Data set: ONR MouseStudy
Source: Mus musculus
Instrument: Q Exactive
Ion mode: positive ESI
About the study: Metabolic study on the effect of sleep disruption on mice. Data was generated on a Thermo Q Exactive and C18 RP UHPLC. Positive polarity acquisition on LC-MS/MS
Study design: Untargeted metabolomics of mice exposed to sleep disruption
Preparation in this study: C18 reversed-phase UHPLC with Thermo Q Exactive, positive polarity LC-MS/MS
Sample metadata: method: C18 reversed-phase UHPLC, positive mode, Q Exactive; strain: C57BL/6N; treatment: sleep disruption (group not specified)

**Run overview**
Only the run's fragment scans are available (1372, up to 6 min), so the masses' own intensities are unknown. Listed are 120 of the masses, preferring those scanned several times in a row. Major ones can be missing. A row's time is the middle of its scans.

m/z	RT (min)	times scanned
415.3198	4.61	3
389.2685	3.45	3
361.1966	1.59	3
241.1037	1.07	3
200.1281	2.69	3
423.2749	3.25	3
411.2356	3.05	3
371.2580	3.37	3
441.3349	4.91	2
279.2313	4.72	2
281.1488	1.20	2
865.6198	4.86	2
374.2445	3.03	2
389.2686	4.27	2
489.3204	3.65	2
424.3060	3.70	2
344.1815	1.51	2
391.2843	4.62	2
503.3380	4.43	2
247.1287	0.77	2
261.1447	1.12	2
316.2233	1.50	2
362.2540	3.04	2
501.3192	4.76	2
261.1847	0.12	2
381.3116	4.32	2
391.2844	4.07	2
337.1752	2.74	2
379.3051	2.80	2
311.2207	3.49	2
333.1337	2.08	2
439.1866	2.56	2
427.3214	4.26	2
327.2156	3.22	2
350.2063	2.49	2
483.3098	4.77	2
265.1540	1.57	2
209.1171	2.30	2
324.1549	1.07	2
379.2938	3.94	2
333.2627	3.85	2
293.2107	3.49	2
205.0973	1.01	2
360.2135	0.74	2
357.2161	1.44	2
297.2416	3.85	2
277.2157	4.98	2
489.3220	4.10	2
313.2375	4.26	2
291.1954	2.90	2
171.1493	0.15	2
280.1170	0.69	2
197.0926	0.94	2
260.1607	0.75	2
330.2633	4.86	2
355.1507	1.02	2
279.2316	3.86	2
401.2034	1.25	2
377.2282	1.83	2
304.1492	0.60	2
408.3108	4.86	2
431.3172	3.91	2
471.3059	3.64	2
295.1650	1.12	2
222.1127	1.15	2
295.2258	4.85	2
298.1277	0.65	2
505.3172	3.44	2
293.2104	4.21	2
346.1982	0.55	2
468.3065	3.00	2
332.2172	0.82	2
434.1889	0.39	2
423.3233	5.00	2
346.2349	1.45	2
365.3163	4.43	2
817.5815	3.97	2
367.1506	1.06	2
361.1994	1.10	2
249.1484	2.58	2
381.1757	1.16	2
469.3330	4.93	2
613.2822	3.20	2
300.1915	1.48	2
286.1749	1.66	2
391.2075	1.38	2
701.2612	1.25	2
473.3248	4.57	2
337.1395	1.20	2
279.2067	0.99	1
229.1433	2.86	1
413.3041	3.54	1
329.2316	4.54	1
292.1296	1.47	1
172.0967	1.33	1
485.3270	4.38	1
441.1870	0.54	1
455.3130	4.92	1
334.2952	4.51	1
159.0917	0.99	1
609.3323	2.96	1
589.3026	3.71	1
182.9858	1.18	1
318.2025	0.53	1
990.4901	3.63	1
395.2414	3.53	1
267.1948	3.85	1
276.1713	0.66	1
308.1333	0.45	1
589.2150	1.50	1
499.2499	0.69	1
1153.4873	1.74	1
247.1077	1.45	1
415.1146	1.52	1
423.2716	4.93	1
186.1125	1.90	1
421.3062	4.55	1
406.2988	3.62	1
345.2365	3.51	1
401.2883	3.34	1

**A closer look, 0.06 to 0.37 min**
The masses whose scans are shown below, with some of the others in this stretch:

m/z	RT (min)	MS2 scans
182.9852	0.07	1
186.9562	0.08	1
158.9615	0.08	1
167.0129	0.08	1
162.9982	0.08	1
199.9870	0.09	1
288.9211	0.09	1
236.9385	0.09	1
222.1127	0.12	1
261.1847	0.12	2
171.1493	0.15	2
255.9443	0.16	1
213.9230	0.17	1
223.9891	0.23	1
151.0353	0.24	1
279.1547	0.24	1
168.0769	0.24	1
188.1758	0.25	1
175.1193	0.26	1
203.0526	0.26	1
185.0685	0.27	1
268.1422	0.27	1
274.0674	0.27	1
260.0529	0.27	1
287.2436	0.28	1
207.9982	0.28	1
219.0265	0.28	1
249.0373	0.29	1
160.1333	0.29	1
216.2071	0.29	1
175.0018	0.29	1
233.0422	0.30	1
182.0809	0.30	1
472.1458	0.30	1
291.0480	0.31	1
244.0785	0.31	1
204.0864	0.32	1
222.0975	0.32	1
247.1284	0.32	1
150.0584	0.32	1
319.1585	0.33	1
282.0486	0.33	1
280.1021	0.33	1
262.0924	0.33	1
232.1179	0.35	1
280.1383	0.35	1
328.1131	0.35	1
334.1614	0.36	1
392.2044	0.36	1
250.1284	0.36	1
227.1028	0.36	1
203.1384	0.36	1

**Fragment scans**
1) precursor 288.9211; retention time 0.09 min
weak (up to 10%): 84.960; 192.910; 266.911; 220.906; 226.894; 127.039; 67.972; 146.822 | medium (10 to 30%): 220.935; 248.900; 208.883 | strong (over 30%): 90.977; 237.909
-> Reads as inorganic or metal-containing ion. (p = 0.80)

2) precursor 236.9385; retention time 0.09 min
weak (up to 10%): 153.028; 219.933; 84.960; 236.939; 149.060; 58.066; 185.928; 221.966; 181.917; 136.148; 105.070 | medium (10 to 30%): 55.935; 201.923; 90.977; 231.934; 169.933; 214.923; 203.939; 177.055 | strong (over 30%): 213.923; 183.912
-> Reads as inorganic or metal-containing ion. (p = 0.80)

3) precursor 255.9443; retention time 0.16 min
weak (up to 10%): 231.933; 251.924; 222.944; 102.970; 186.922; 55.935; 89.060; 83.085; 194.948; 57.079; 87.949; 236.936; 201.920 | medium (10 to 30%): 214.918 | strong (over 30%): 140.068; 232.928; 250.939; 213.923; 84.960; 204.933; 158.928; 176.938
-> Reads as inorganic or metal-containing ion. (p = 0.80)

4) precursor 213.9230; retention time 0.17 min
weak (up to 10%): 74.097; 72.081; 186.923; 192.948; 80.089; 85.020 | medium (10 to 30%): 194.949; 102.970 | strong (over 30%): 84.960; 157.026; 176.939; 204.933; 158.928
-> Reads as inorganic or metal-containing ion. (p = 0.80)

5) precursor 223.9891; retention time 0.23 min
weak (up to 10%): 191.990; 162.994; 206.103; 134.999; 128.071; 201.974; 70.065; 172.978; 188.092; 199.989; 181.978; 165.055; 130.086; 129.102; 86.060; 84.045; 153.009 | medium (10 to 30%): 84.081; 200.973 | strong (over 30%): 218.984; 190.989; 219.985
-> Reads as metal adduct ion. (p = 0.58)

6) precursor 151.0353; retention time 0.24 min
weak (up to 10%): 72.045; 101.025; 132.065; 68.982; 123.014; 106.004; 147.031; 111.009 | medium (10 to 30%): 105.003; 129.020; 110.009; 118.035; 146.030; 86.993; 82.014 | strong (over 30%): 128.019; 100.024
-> Likely magnesium adduct ion: MgC5H7N2O2+. (p = 0.79)

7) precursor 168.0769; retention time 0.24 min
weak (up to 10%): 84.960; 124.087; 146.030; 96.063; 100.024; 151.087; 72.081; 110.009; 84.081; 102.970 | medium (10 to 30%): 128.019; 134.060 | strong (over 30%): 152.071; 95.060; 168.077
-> The ion is C7H10N3O2+. Much of the strong signal is not assigned to this ion.

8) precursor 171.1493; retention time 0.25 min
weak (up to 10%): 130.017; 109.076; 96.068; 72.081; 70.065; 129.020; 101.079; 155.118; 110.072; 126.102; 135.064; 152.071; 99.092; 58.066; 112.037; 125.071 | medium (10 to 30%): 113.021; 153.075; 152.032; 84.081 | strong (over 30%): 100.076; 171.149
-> Ion C9H19N2O+, likely [M+H]+ of C9H18N2O; structure open. (p = 0.80).
Peak formulas, by exact mass:
  m/z 171.149 precursor
  m/z 155.118 C8H15N2O+
  m/z 109.076 C6H9N2+
  m/z 100.076 C5H10NO+
  m/z 99.092 C5H11N2+
  m/z 84.081 C5H10N+
  m/z 72.081 C4H10N+
  m/z 70.065 C4H8N+
  m/z 58.066 C3H8N+

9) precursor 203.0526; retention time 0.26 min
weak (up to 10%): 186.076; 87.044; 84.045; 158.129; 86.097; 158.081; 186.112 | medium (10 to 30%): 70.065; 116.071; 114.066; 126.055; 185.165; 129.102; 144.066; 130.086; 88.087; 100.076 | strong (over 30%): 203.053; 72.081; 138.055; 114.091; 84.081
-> Low-mass fragments fit 87.044 C4H7O2+, 84.045 C4H6NO+. Possible markers: 84.045 (glutamate or glutamine fragment). No formula scored well. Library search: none.

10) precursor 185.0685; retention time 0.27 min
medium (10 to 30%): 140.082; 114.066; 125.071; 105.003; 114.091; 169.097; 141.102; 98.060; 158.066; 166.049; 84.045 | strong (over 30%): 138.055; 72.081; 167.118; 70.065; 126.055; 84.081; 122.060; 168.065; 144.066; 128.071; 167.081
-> Low-mass fragments fit 144.066 C6H10NO3+, 84.045 C4H6NO+, 72.081 C4H10N+, 70.065 C4H8N+. Possible markers: 84.045 (glutamate or glutamine fragment), 70.065 (proline immonium). No formula scored well. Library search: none.

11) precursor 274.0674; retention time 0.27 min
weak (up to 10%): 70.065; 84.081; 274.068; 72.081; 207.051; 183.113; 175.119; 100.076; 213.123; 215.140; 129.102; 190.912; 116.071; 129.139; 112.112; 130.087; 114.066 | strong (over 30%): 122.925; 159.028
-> Low-mass fragments fit 84.081 C5H10N+, 72.081 C4H10N+, 70.065 C4H8N+. No formula scored well. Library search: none.

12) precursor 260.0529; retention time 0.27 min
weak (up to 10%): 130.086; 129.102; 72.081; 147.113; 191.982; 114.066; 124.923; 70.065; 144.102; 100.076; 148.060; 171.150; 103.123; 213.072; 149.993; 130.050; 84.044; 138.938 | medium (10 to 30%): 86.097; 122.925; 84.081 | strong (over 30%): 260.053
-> Tentatively N-acetylglucosamine, CC(=O)NC1C(O)OC(CO)C(O)C1O or a related isomer (C8H15NO6, [M+K]+). Another ion of the same compound would help confirm this. (p = 0.50).
Peak formulas, by exact mass:
  m/z 260.053 precursor
  m/z 191.982 C7H5KO4+•
  m/z 148.060 C5H10NO4+
  m/z 130.086 C6H12NO2+
  m/z 130.050 C5H8NO3+
  m/z 100.076 C5H10NO+
  m/z 86.097 C5H12N+
  m/z 84.081 C5H10N+
  m/z 84.044 C4H6NO+
  m/z 72.081 C4H10N+
  m/z 70.065 C4H8N+

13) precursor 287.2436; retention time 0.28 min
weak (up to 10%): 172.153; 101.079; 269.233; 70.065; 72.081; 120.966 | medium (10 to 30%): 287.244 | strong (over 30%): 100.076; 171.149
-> Likely N1,N12-Diacetylspermine, CC(=O)NCCCNCCCCNCCCNC(C)=O (C14H30N4O2, [M+H]+). (p = 0.73).
Peak formulas, by exact mass:
  m/z 287.244 precursor
  m/z 269.233 C14H29N4O+
  m/z 171.149 C9H19N2O+
  m/z 100.076 C5H10NO+
Ranked candidates for C14H30N4O2 [M+H]+:
  N1,N12-Diacetylspermine, CC(=O)NCCCNCCCCNCCCNC(C)=O (0.73)
  none of these (0.27)

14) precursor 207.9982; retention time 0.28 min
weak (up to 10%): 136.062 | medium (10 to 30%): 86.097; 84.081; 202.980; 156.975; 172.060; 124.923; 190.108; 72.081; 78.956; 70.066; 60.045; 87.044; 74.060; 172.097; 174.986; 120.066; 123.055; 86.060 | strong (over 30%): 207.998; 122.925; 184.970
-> Mass differences fit C5H7NO3 to 78.956. No formula scored well. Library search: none.

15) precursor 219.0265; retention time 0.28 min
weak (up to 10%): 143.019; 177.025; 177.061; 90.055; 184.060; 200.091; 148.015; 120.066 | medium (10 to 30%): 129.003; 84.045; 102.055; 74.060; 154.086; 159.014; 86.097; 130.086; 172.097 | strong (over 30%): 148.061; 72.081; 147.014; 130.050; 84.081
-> Low-mass fragments fit 130.050 C5H8NO3+, 102.055 C4H8NO2+, 90.055 C3H8NO2+, 84.045 C4H6NO+, 74.060 C3H8NO+. Possible markers: 84.045 (glutamate or glutamine fragment). No formula scored well. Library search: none.

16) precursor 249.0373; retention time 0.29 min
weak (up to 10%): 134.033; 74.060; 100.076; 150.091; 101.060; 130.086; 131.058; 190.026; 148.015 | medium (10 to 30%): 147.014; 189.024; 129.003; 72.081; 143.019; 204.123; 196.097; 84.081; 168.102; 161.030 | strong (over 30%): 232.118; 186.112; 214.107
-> Low-mass fragments fit 74.060 C3H8NO+, 72.081 C4H10N+. No formula scored well. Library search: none.

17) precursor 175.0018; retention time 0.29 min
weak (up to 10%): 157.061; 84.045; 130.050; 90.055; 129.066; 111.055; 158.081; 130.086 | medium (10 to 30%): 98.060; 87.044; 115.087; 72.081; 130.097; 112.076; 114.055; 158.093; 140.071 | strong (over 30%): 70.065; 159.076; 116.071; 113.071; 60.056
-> No formula scored well. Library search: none.

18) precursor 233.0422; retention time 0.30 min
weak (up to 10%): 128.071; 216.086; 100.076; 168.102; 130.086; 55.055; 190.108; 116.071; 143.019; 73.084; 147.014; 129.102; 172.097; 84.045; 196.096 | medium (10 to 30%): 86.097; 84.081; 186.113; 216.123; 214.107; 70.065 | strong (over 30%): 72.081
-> Low-mass fragments fit 116.071 C5H10NO2+, 84.081 C5H10N+, 72.081 C4H10N+, 70.065 C4H8N+, 55.055 C4H7+. Possible markers: 84.081 (lysine or pipecolate immonium). No formula scored well. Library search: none.

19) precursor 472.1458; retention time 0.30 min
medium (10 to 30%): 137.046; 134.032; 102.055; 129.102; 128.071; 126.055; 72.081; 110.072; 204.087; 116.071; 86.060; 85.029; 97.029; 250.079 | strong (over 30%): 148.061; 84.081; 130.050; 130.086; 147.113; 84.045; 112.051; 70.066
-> Best ion formula, uncertain: C17H31KN5O4S2+. Another ion of the same compound would help confirm this. (p = 0.73).
Peak formulas, by exact mass:
  m/z 148.061 C5H10NO4+
  m/z 147.113 C6H15N2O2+
  m/z 130.086 C6H12NO2+
  m/z 129.102 C6H13N2O+
  m/z 128.071 C6H10NO2+
  m/z 126.055 C6H8NO2+
  m/z 116.071 C5H10NO2+
  m/z 112.051 C4H6N3O+
  m/z 110.072 C5H8N3+
  m/z 102.055 C4H8NO2+
  m/z 97.029 C5H5O2+
  m/z 86.060 C4H8NO+
  m/z 85.029 C4H5O2+
  m/z 84.081 C5H10N+
  m/z 84.045 C4H6NO+
  m/z 72.081 C4H10N+
  m/z 70.066 C4H8N+

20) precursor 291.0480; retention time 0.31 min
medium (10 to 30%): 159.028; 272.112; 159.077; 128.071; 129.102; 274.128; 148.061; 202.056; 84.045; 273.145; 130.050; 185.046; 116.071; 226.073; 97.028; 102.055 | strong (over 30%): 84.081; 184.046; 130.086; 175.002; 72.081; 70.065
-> Low-mass fragments fit 130.050 C5H8NO3+, 116.071 C5H10NO2+, 102.055 C4H8NO2+, 84.081 C5H10N+, 84.045 C4H6NO+, 72.081 C4H10N+, 70.065 C4H8N+. Possible markers: 84.081 (lysine or pipecolate immonium), 84.045 (glutamate or glutamine fragment), 70.065 (proline immonium). No formula scored well. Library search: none.

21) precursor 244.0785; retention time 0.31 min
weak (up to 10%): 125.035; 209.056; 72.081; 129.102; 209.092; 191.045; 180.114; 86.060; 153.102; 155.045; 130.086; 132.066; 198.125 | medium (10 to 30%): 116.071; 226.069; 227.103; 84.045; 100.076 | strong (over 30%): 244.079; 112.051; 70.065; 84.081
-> Appears at about the same time as scan 12, and together they fit one molecule, C8H15NO6, as [M+K]+ there and [M+Na]+ here. The ion is then C8H15NNaO6+.
Peak formulas, by exact mass:
  m/z 244.079 precursor
  m/z 226.069 C8H13NNaO5+
  m/z 132.066 C5H10NO3+
  m/z 130.086 C6H12NO2+
  m/z 116.071 C5H10NO2+
  m/z 100.076 C5H10NO+
  m/z 86.060 C4H8NO+
  m/z 84.081 C5H10N+
  m/z 84.045 C4H6NO+
  m/z 72.081 C4H10N+
  m/z 70.065 C4H8N+
Ranked candidates for C8H15NO6 [M+Na]+:
  N-acetylglucosamine, CC(=O)NC1C(O)OC(CO)C(O)C1O (0.25)
  CN(C=O)C1C(O)OC(CO)C(O)C1O (0.14)
  N-Acetyl-D-Mannosamine, CC(=O)NC(C=O)C(O)C(O)C(O)CO (0.09)
  none of these (0.52)

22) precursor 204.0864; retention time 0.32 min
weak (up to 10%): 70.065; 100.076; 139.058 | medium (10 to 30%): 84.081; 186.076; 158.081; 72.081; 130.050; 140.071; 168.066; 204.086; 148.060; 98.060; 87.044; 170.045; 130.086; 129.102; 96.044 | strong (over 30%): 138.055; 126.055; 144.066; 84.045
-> Likely N-acetylglucosamine, CC(=O)NC1C(O)OC(CO)C(O)C1O or a close isomer (C8H15NO6, [M+H-H2O]+). (p = 0.74). Class: Organooxygen compounds.
Peak formulas, by exact mass:
  m/z 204.086 precursor
  m/z 186.076 C8H12NO4+
  m/z 170.045 C7H8NO4+
  m/z 168.066 C8H10NO3+
  m/z 158.081 C7H12NO3+
  m/z 148.060 C5H10NO4+
  m/z 144.066 C6H10NO3+
  m/z 140.071 C7H10NO2+
  m/z 138.055 C7H8NO2+
  m/z 130.086 C6H12NO2+
  m/z 130.050 C5H8NO3+
  m/z 126.055 C6H8NO2+
  m/z 100.076 C5H10NO+
  m/z 98.060 C5H8NO+
  m/z 96.044 C5H6NO+
  m/z 87.044 C4H7O2+
  m/z 84.081 C5H10N+
  m/z 84.045 C4H6NO+
  m/z 72.081 C4H10N+
  m/z 70.065 C4H8N+
Ranked candidates for C8H15NO6 [M+H-H2O]+:
  N-acetylglucosamine, CC(=O)NC1C(O)OC(CO)C(O)C1O (0.43)
  N-Acetyl-D-Mannosamine, CC(=O)NC(C=O)C(O)C(O)C(O)CO (0.05)
  CC(=O)NC1C(O)C(O)OC(CO)C1O (0.04)
  none of these (0.48)

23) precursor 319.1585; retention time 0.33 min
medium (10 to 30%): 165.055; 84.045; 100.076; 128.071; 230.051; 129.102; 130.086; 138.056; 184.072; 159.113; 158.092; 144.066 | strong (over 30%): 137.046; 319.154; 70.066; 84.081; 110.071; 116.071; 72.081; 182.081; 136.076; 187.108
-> Low-mass fragments fit 116.071 C5H10NO2+, 84.081 C5H10N+, 84.045 C4H6NO+, 72.081 C4H10N+, 70.066 C4H8N+. Possible markers: 84.081 (lysine or pipecolate immonium), 84.045 (glutamate or glutamine fragment), 70.066 (proline immonium). No formula scored well. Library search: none.

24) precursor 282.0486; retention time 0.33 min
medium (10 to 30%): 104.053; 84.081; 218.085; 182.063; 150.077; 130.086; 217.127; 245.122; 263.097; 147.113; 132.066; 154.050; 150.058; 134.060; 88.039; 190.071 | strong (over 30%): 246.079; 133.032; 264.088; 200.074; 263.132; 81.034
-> Low-mass fragments fit 132.066 C5H10NO3+, 88.039 C3H6NO2+. No formula scored well. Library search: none.

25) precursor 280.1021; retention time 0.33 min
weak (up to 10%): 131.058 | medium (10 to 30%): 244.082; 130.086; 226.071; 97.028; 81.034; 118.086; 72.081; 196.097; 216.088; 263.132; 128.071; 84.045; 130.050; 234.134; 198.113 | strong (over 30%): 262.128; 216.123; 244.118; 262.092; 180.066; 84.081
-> Ion C10H18NO8+, likely [M+H]+ of C10H17NO8; structure open. This scan alone may not settle the call. (p = 0.89).
Peak formulas, by exact mass:
  m/z 262.092 C10H16NO7+
  m/z 244.082 C10H14NO6+
  m/z 226.071 C10H12NO5+
  m/z 180.066 C9H10NO3+
  m/z 130.086 C6H12NO2+
  m/z 130.050 C5H8NO3+
  m/z 128.071 C6H10NO2+
  m/z 118.086 C5H12NO2+
  m/z 97.028 C5H5O2+
  m/z 84.081 C5H10N+
  m/z 84.045 C4H6NO+
  m/z 81.034 C5H5O+
  m/z 72.081 C4H10N+
Ranked candidates for C10H17NO8 [M+H]+:
  O=C(O)CCC(NCC1(O)OCC(O)C1O)C(=O)O (in silico) (0.07)
  O=C(O)CCC(NCC(=O)C(O)C(O)CO)C(=O)O (in silico) (0.04)
  NC(CCC(=O)O)C(=O)OCC1OC(O)C(O)C1O (0.03)
  none of these (0.86)

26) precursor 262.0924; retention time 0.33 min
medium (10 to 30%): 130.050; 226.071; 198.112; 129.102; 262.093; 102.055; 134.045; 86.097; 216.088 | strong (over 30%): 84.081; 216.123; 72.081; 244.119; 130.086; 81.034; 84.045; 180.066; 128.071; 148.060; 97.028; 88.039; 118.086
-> Comes out with scan 25, and together they fit one molecule, C10H17NO8, as [M+H]+ there and [M+H-H2O]+ here. The ion is then C10H16NO7+.
Peak formulas, by exact mass:
  m/z 262.093 precursor
  m/z 226.071 C10H12NO5+
  m/z 216.088 C9H14NO5+
  m/z 180.066 C9H10NO3+
  m/z 148.060 C5H10NO4+
  m/z 134.045 C4H8NO4+
  m/z 130.086 C6H12NO2+
  m/z 130.050 C5H8NO3+
  m/z 128.071 C6H10NO2+
  m/z 118.086 C5H12NO2+
  m/z 102.055 C4H8NO2+
  m/z 97.028 C5H5O2+
  m/z 88.039 C3H6NO2+
  m/z 86.097 C5H12N+
  m/z 84.081 C5H10N+
  m/z 84.045 C4H6NO+
  m/z 81.034 C5H5O+
  m/z 72.081 C4H10N+

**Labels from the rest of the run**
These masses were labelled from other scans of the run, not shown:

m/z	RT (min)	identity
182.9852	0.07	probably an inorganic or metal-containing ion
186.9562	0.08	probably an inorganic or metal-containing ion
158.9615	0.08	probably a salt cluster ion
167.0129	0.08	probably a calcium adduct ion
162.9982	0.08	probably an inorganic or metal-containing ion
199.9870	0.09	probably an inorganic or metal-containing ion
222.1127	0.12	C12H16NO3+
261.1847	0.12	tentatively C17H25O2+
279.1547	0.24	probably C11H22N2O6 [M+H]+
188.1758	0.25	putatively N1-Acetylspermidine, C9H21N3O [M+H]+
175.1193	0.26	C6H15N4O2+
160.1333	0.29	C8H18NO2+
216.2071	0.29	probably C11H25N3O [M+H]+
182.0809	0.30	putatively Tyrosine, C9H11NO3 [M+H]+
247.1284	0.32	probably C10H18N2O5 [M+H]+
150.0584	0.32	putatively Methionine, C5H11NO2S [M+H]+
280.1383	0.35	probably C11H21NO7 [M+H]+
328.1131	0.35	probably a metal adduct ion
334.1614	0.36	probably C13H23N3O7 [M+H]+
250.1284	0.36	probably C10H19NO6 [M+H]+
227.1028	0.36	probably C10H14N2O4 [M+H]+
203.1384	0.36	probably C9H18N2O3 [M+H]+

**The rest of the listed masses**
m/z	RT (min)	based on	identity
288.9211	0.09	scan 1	probably an inorganic or metal-containing ion
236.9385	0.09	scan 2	probably an inorganic or metal-containing ion
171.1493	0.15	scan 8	probably C9H18N2O [M+H]+
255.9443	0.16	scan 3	probably an inorganic or metal-containing ion
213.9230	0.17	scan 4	probably an inorganic or metal-containing ion
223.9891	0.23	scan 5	probably a metal adduct ion
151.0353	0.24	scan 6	probably a magnesium adduct ion
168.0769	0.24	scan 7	probably C7H10N3O2+ (the spectrum may be mixed)
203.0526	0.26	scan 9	unlabelled
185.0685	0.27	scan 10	unlabelled
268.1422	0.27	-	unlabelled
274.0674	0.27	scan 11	unlabelled
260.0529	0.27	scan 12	tentatively N-acetylglucosamine or an isomer, C8H15NO6 [M+K]+
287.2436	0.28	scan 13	likely N1,N12-Diacetylspermine, C14H30N4O2 [M+H]+
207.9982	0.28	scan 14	unlabelled
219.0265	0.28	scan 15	unlabelled
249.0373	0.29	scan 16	unlabelled
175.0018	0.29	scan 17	unlabelled
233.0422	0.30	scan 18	unlabelled
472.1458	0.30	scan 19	tentatively C17H31KN5O4S2+
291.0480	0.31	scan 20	unlabelled
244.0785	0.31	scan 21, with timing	probably [M+Na]+ of the molecule that gives 260.0529 (tentatively N-acetylglucosamine or an isomer)
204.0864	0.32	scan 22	likely N-acetylglucosamine or an isomer, C8H15NO6 [M+H-H2O]+
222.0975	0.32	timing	probably [M+H]+ of the molecule that gives 204.0864 (likely N-acetylglucosamine or an isomer)
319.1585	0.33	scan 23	unlabelled
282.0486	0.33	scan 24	unlabelled
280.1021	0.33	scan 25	probably C10H17NO8 [M+H]+
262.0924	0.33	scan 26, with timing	probably [M+H-H2O]+ of the molecule that gives 280.1021 (C10H17NO8)
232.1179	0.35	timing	probably [M+H-H2O]+ of the molecule that gives 250.1284 (C10H19NO6)
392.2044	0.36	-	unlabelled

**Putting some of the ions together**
- At 0.27 min, 2 masses probably come from one molecule, tentatively N-acetylglucosamine or an isomer (C8H15NO6): 260.0529 [M+K]+ and 244.0785 [M+Na]+.
- At 0.32 min, 2 masses probably come from one molecule, likely N-acetylglucosamine or an isomer (C8H15NO6): 204.0864 [M+H-H2O]+ and 222.0975 [M+H]+.
- At 0.33 min, 2 masses probably come from one molecule, C10H17NO8: 280.1021 [M+H]+ and 262.0924 [M+H-H2O]+.
- At 0.36 min, 2 masses probably come from one molecule, C10H19NO6: 250.1284 [M+H]+ and 232.1179 [M+H-H2O]+.